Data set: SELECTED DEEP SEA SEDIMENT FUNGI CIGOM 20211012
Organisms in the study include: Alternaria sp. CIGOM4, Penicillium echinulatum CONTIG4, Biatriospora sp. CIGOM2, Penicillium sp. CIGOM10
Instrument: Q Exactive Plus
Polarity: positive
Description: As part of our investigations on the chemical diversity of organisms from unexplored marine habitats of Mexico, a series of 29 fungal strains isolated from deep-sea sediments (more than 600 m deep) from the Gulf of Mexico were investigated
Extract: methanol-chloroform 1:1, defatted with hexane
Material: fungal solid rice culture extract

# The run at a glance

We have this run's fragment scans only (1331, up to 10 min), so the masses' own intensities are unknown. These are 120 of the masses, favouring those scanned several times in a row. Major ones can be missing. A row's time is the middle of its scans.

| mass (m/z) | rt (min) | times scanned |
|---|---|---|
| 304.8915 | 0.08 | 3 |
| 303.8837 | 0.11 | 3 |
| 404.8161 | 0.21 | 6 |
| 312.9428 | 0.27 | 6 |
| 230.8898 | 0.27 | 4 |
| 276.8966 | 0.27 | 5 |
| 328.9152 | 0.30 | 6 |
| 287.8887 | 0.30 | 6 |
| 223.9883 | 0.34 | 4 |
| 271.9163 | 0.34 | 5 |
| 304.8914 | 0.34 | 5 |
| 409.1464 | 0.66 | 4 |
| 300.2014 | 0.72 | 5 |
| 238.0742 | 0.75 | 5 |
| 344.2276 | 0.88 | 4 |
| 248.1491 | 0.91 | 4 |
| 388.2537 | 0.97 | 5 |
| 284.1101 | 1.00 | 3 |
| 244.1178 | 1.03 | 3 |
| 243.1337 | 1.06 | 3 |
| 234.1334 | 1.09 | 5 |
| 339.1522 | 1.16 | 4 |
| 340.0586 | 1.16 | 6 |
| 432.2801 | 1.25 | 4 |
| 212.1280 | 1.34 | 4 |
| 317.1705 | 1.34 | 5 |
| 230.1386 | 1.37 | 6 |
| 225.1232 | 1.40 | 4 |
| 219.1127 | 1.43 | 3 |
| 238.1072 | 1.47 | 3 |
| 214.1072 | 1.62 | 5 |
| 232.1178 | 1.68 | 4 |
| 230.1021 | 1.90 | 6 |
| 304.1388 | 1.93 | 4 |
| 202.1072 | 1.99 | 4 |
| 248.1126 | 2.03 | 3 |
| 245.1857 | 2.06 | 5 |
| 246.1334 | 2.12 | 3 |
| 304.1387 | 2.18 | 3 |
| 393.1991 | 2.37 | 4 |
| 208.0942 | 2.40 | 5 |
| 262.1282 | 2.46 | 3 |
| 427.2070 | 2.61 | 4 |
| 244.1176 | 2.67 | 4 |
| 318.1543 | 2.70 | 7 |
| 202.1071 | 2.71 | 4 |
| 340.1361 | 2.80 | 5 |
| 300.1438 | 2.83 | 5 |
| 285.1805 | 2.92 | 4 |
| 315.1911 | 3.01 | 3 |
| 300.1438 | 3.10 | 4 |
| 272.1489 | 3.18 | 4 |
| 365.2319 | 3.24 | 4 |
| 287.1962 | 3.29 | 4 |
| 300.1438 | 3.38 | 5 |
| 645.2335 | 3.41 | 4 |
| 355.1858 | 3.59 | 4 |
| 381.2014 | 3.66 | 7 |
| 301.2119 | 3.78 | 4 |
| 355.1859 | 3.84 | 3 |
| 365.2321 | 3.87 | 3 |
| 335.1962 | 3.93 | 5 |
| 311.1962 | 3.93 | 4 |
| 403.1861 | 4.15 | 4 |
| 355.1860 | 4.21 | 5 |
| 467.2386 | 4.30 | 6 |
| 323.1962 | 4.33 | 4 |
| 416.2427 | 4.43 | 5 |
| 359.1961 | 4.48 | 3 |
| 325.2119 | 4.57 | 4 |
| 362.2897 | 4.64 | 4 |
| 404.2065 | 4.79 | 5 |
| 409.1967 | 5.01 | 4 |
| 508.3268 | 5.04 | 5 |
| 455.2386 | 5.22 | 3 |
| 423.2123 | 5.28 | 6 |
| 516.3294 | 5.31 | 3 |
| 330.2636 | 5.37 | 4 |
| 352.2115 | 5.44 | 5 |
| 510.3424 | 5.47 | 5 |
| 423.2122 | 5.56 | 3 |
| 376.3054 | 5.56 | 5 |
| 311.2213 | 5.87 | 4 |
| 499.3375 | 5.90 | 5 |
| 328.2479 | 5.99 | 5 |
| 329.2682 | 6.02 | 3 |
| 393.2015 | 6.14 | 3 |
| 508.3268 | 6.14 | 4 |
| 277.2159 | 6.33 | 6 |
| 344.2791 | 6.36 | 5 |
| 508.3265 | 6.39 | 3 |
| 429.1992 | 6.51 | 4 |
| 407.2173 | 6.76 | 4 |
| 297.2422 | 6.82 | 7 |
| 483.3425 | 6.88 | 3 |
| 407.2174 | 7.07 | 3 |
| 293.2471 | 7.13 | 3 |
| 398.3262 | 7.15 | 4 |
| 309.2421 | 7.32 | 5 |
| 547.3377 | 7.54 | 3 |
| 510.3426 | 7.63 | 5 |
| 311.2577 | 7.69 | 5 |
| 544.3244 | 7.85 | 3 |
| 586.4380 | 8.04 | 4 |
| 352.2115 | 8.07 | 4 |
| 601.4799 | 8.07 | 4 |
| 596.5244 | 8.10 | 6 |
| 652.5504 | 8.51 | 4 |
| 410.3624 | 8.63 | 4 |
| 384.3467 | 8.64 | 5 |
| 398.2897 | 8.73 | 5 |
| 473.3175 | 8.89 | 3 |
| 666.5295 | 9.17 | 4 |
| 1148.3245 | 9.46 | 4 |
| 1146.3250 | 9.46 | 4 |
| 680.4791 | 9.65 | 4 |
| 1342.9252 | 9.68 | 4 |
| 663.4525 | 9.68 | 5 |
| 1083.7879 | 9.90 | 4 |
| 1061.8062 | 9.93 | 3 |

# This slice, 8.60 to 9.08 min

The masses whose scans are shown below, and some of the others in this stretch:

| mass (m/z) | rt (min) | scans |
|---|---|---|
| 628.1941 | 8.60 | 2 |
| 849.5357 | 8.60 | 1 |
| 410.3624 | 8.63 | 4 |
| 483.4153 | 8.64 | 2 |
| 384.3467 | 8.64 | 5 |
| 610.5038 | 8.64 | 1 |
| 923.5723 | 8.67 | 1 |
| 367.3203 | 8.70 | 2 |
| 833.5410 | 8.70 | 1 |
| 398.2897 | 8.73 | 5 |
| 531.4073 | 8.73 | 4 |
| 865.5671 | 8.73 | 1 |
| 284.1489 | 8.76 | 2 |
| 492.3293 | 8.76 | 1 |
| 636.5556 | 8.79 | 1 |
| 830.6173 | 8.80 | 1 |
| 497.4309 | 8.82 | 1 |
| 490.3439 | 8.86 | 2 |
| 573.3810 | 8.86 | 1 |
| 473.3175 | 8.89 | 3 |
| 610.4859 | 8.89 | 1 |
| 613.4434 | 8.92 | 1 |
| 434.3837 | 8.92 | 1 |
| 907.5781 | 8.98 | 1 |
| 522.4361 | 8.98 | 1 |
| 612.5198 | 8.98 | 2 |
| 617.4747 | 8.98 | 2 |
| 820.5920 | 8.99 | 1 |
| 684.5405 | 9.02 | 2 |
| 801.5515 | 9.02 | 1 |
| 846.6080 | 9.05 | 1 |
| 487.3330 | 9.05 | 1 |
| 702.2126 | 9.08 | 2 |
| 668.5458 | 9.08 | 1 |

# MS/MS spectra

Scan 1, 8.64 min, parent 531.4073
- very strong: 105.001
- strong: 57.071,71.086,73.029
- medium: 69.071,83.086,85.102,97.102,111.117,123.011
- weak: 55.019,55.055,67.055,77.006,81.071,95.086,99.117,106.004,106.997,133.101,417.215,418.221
[M+H]+ of C30H58O5S; probably CCCCCCCCCCCCOC(=O)CCSCCC(=O)OCCCCCCC(O)CCCCC or a near isomer. Confidence 0.86. Likely class: Carboxylic acids and derivatives.
Fragment ions:
57.071 = C4H9+
69.071 = C5H9+
71.086 = C5H11+
73.029 = C3H5O2+
83.086 = C6H11+
85.102 = C6H13+
97.102 = C7H13+
105.001 = C3H5O2S+
111.117 = C8H15+
123.011 = C3H7O3S+

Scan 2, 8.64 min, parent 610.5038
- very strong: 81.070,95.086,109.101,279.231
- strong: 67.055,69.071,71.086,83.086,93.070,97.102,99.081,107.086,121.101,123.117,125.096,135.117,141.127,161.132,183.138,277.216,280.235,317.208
Likely formula C36H64O6 ([M+NH4]+, ion C36H68NO6+). A better scan would help confirm this. Confidence 0.70.
Fragment ions:
67.055 = C5H7+
69.071 = C5H9+
71.086 = C5H11+
81.070 = C6H9+
83.086 = C6H11+
93.070 = C7H9+
95.086 = C7H11+
97.102 = C7H13+
99.081 = C6H11O+
107.086 = C8H11+
109.101 = C8H13+
121.101 = C9H13+
123.117 = C9H15+
125.096 = C8H13O+
135.117 = C10H15+
141.127 = C9H17O+
161.132 = C12H17+
183.138 = C11H19O2+
279.231 = C18H31O2+

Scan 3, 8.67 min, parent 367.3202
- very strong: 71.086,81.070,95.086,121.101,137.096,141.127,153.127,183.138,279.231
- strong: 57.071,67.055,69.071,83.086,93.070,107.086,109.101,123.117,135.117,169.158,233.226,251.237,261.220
Likely formula C23H42O3 ([M+H]+, ion C23H43O3+). Confidence 0.82.
Fragment ions:
57.071 = C4H9+
67.055 = C5H7+
69.071 = C5H9+
71.086 = C5H11+
81.070 = C6H9+
83.086 = C6H11+
93.070 = C7H9+
95.086 = C7H11+
107.086 = C8H11+
109.101 = C8H13+
121.101 = C9H13+
123.117 = C9H15+
135.117 = C10H15+
137.096 = C9H13O+
141.127 = C9H17O+
153.127 = C10H17O+
169.158 = C11H21O+
183.138 = C11H19O2+
233.226 = C17H29+
251.237 = C17H31O+
279.231 = C18H31O2+ (C5H12O lost)

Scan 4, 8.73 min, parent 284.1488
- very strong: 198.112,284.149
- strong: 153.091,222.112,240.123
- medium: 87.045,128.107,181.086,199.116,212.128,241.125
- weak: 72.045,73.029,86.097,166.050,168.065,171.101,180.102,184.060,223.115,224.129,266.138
Likely formula C14H21NO5 ([M+H]+, ion C14H22NO5+). Confidence 0.94.
Fragment ions:
86.097 = C5H12N+
87.045 = C4H7O2+
128.107 = C7H14NO+
153.091 = C9H13O2+
166.050 = C8H8NO3+
168.065 = C8H10NO3+
180.102 = C10H14NO2+
181.086 = C10H13O3+
198.112 = C10H16NO3+ (C4H6O2 lost)
222.112 = C12H16NO3+ (C2H6O2 lost)
224.129 = C12H18NO3+ (C2H4O2 lost)
240.123 = C12H18NO4+ (C2H4O lost)
266.138 = C14H20NO4+ (H2O lost)
284.149 = precursor

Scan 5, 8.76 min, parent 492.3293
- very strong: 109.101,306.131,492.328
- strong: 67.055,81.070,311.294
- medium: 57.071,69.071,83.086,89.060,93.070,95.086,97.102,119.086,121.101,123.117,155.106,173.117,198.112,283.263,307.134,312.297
Small ions: 173.117 C9H17O3+, 123.117 C9H15+, 121.101 C9H13+, 119.086 C9H11+, 109.101 C8H13+, 97.102 C7H13+, 95.086 C7H11+, 93.070 C7H9+, 89.060 C4H9O2+, 83.086 C6H11+, 81.070 C6H9+. No formula scored well. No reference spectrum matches.

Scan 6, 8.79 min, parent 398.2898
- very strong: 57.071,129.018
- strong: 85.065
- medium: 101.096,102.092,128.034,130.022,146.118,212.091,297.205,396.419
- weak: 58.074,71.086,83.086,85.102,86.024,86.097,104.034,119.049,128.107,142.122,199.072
Ion formula probably C22H40NO5+. Confidence 0.83.
Fragment ions:
57.071 = C4H9+
85.065 = C5H9O+
86.097 = C5H12N+
101.096 = C6H13O+
102.092 = C5H12NO+
104.034 = C3H6NO3+
119.049 = C8H7O+
128.034 = C5H6NO3+
129.018 = C5H5O4+
146.118 = C7H16NO2+

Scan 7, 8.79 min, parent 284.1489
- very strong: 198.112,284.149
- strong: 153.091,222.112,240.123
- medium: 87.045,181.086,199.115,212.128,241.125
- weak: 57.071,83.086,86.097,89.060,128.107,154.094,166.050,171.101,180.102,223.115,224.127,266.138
Likely formula C14H21NO5 ([M+H]+, ion C14H22NO5+). Confidence 0.94.
Fragment ions:
86.097 = C5H12N+
87.045 = C4H7O2+
89.060 = C4H9O2+
128.107 = C7H14NO+
153.091 = C9H13O2+
166.050 = C8H8NO3+
181.086 = C10H13O3+
198.112 = C10H16NO3+ (C4H6O2 lost)
212.128 = C11H18NO3+ (C3H4O2 lost)
222.112 = C12H16NO3+ (C2H6O2 lost)
240.123 = C12H18NO4+ (C2H4O lost)
266.138 = C14H20NO4+ (H2O lost)
284.149 = precursor

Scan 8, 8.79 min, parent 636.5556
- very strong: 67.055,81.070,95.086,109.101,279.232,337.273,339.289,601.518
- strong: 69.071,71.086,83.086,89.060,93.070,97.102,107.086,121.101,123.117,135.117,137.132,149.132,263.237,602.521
The fragments point to diacylglycerol: DG 18:1_18:2, C39H70O5, [M+NH4]+. Double-bond positions are not determined.
Fragment ions:
67.055 = C5H7+
69.071 = C5H9+
71.086 = C5H11+
81.070 = C6H9+
83.086 = C6H11+
93.070 = C7H9+
95.086 = C7H11+
97.102 = C7H13+
107.086 = C8H11+
109.101 = C8H13+
121.101 = C9H13+
123.117 = C9H15+
135.117 = C10H15+
137.132 = C10H17+
149.132 = C11H17+
263.237 = C18H31O+
279.232 = C18H31O2+
601.518 = C39H69O4+ (H2O + NH3 lost)

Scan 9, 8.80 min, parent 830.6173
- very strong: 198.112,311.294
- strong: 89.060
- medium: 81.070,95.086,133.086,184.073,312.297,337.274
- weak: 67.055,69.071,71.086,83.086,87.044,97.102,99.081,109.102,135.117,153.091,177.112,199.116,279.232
Ion formula C42H88NO14+; adduct and structure open.

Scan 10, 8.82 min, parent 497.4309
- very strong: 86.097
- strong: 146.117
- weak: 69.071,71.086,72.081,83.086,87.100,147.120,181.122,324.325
Ion formula C29H57N2O4+; adduct and structure open. Confidence 0.99. Likely class: Carboxylic acids and derivatives.
Fragment ions:
86.097 = C5H12N+
146.117 = C7H16NO2+

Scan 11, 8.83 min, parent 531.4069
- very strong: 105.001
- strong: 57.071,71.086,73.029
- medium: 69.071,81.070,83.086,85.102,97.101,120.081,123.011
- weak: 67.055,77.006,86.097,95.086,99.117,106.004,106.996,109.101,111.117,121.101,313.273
[M+H]+ of C30H58O5S; probably CCCCCCCCCCCCOC(=O)CCSCCC(=O)OCCCCCCC(O)CCCCC or a near isomer. Confidence 0.84. Likely class: Carboxylic acids and derivatives.
Fragment ions:
57.071 = C4H9+
69.071 = C5H9+
71.086 = C5H11+
73.029 = C3H5O2+
77.006 = C2H5OS+
81.070 = C6H9+
83.086 = C6H11+
85.102 = C6H13+
95.086 = C7H11+
97.101 = C7H13+
105.001 = C3H5O2S+
111.117 = C8H15+
123.011 = C3H7O3S+
313.273 = C19H37O3+

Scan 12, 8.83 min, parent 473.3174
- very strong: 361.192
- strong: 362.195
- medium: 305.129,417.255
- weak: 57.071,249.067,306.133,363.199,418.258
Likely formula C29H45O3P ([M+H]+, ion C29H46O3P+).

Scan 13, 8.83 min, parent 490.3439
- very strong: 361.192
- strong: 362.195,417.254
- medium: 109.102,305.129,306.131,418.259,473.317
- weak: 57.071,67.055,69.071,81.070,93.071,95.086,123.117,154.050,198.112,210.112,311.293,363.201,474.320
Elutes with scan 12, and the two masses fit one molecule, C29H45O3P, as [M+H]+ there and [M+NH4]+ here. So this ion is probably C29H49NO3P+.

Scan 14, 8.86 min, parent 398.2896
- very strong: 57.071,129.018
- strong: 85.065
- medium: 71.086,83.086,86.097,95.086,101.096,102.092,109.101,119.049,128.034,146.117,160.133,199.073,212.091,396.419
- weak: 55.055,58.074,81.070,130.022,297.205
Ion formula probably C22H40NO5+. Confidence 0.83.
Fragment ions:
55.055 = C4H7+
57.071 = C4H9+
71.086 = C5H11+
83.086 = C6H11+
85.065 = C5H9O+
86.097 = C5H12N+
95.086 = C7H11+
101.096 = C6H13O+
102.092 = C5H12NO+
109.101 = C8H13+
119.049 = C8H7O+
128.034 = C5H6NO3+
129.018 = C5H5O4+
146.117 = C7H16NO2+
160.133 = C8H18NO2+
212.091 = C10H14NO4+

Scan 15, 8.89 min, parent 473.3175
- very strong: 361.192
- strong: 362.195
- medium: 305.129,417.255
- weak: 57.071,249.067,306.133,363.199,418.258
Likely formula C29H45O3P ([M+H]+, ion C29H46O3P+).

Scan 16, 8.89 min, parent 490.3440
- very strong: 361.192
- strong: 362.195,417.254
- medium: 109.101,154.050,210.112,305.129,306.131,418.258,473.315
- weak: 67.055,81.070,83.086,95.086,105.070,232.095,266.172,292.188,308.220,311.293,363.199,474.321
Comes out with scan 12, and together they fit one molecule, C29H45O3P, as [M+H]+ there and [M+NH4]+ here. So this ion is probably C29H49NO3P+.

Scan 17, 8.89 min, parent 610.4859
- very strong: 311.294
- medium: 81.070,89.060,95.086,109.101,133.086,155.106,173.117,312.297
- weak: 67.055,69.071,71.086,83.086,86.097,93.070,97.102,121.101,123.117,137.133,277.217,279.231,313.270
Ion formula C32H68NO9+; adduct and structure open.

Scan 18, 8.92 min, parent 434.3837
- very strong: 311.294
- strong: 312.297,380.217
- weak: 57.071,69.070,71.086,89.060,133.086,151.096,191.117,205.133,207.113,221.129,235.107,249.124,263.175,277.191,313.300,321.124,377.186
Ion formula C24H52NO5+; adduct and structure open. Much of the strong signal is not assigned to this ion.

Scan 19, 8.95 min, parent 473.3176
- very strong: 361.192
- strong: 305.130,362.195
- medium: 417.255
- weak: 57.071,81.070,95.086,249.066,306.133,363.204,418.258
Likely formula C29H45O3P ([M+H]+, ion C29H46O3P+).

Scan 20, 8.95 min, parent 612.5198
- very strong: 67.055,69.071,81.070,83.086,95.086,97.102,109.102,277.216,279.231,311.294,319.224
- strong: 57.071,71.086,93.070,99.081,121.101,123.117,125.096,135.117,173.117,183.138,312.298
Ion formula probably C36H70NO6+. Confidence 0.56.
Fragment ions:
57.071 = C4H9+
67.055 = C5H7+
69.071 = C5H9+
71.086 = C5H11+
81.070 = C6H9+
83.086 = C6H11+
93.070 = C7H9+
95.086 = C7H11+
97.102 = C7H13+
99.081 = C6H11O+
109.102 = C8H13+
121.101 = C9H13+
123.117 = C9H15+
125.096 = C8H13O+
135.117 = C10H15+
173.117 = C9H17O3+
183.138 = C11H19O2+
279.231 = C18H31O2+
311.294 = C20H39O2+

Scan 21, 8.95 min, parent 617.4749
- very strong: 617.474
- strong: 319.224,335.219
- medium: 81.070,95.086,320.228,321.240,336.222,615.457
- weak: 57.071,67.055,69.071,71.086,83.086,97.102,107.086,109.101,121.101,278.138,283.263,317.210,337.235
Ion formula probably C36H66NaO6+.

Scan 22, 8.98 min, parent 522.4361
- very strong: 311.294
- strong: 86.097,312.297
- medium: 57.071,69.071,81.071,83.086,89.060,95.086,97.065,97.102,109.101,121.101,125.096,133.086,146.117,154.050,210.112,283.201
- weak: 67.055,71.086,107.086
Small ions: 154.050 C7H8NO3+, 125.096 C8H13O+, 121.101 C9H13+, 109.101 C8H13+, 97.102 C7H13+, 97.065 C6H9O+, 95.086 C7H11+, 89.060 C4H9O2+, 86.097 C5H12N+, 83.086 C6H11+, 81.071 C6H9+. No formula scored well. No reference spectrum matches.

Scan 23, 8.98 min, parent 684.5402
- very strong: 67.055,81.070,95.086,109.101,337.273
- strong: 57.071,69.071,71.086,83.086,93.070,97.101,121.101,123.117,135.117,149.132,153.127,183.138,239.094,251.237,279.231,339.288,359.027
Ion formula probably C39H74NO8+. Confidence 0.68.
Fragment ions:
57.071 = C4H9+
67.055 = C5H7+
69.071 = C5H9+
71.086 = C5H11+
81.070 = C6H9+
83.086 = C6H11+
93.070 = C7H9+
95.086 = C7H11+
97.101 = C7H13+
109.101 = C8H13+
121.101 = C9H13+
123.117 = C9H15+
135.117 = C10H15+
149.132 = C11H17+
153.127 = C10H17O+
183.138 = C11H19O2+
239.094 = C15H13NO2+•
251.237 = C17H31O+

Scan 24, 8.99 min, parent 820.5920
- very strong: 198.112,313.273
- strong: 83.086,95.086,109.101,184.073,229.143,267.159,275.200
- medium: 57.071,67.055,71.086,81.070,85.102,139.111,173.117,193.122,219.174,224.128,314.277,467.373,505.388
Small ions: 173.117 C9H17O3+, 109.101 C8H13+, 95.086 C7H11+, 85.102 C6H13+, 83.086 C6H11+, 81.070 C6H9+. No formula scored well. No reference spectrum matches.

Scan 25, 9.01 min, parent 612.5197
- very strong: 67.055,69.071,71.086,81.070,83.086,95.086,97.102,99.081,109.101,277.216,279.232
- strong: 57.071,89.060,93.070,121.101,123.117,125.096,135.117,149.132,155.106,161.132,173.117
Ion formula probably C36H70NO6+. Confidence 0.53.
Fragment ions:
57.071 = C4H9+
67.055 = C5H7+
69.071 = C5H9+
71.086 = C5H11+
81.070 = C6H9+
83.086 = C6H11+
93.070 = C7H9+
95.086 = C7H11+
97.102 = C7H13+
99.081 = C6H11O+
109.101 = C8H13+
121.101 = C9H13+
123.117 = C9H15+
125.096 = C8H13O+
135.117 = C10H15+
149.132 = C11H17+
155.106 = C9H15O2+
161.132 = C12H17+
173.117 = C9H17O3+
279.232 = C18H31O2+

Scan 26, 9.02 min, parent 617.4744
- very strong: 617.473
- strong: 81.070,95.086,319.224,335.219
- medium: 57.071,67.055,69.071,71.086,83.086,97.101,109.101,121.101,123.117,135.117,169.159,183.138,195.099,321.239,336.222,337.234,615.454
Small ions: 169.159 C11H21O+, 135.117 C10H15+, 123.117 C9H15+, 121.101 C9H13+, 109.101 C8H13+, 97.101 C7H13+, 95.086 C7H11+, 83.086 C6H11+, 81.070 C6H9+. No formula scored well. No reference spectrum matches.

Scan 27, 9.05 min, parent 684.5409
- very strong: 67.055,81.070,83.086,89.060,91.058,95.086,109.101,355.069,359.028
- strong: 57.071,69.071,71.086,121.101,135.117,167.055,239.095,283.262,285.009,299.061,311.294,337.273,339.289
Ion formula probably C39H74NO8+. Confidence 0.68.
Fragment ions:
57.071 = C4H9+
67.055 = C5H7+
69.071 = C5H9+
71.086 = C5H11+
81.070 = C6H9+
83.086 = C6H11+
95.086 = C7H11+
109.101 = C8H13+
121.101 = C9H13+
135.117 = C10H15+
167.055 = C5H11O6+
239.095 = C15H13NO2+•
339.289 = C21H39O3+

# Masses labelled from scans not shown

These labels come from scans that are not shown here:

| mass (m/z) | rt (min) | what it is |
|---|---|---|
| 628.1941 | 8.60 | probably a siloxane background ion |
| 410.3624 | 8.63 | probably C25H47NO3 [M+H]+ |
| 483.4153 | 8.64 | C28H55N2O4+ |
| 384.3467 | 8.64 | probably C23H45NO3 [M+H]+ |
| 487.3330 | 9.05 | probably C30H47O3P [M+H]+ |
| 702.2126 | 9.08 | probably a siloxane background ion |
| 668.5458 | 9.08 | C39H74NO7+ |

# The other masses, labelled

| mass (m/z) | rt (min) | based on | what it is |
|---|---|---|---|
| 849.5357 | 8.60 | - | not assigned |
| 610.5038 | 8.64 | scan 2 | probably C36H64O6 [M+NH4]+ |
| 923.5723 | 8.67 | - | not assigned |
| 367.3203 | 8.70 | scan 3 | probably C23H42O3 [M+H]+ |
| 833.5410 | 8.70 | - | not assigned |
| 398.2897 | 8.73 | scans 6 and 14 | tentatively C22H40NO5+ |
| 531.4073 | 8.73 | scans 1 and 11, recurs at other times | likely CCCCCCCCCCCCOC(=O)CCSCCC(=O)OCCCCCCC(O)CCCCC or an isomer, C30H58O5S [M+H]+, usually a lab contaminant (perhaps background, or a peak's tail) |
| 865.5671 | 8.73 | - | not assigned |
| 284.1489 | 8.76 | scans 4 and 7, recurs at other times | probably C14H21NO5 [M+H]+ (perhaps background, or a peak's tail) |
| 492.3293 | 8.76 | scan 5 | not assigned |
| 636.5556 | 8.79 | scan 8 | DG 18:1_18:2, C39H70O5 [M+NH4]+ |
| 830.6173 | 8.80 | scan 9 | probably C42H88NO14+ |
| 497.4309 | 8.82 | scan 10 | C29H57N2O4+ |
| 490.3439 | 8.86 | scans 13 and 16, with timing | probably [M+NH4]+ of the molecule that gives 473.3175 (C29H45O3P) |
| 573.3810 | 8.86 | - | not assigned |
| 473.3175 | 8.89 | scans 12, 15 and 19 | probably C29H45O3P [M+H]+ |
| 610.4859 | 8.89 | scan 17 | probably C32H68NO9+ |
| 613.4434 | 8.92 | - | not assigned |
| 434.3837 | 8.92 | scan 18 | probably C24H52NO5+ (the spectrum may be mixed) |
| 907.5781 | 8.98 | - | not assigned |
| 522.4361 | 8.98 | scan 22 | not assigned |
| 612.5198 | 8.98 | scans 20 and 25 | tentatively C36H70NO6+ |
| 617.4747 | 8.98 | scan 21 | tentatively C36H66NaO6+ |
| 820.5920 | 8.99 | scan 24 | not assigned |
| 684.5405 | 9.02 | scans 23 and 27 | tentatively C39H74NO8+ |
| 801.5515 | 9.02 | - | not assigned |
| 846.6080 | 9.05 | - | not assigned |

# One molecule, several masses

- At 8.89 min, 2 masses probably come from one molecule, C29H45O3P: 473.3175 [M+H]+ and 490.3439 [M+NH4]+.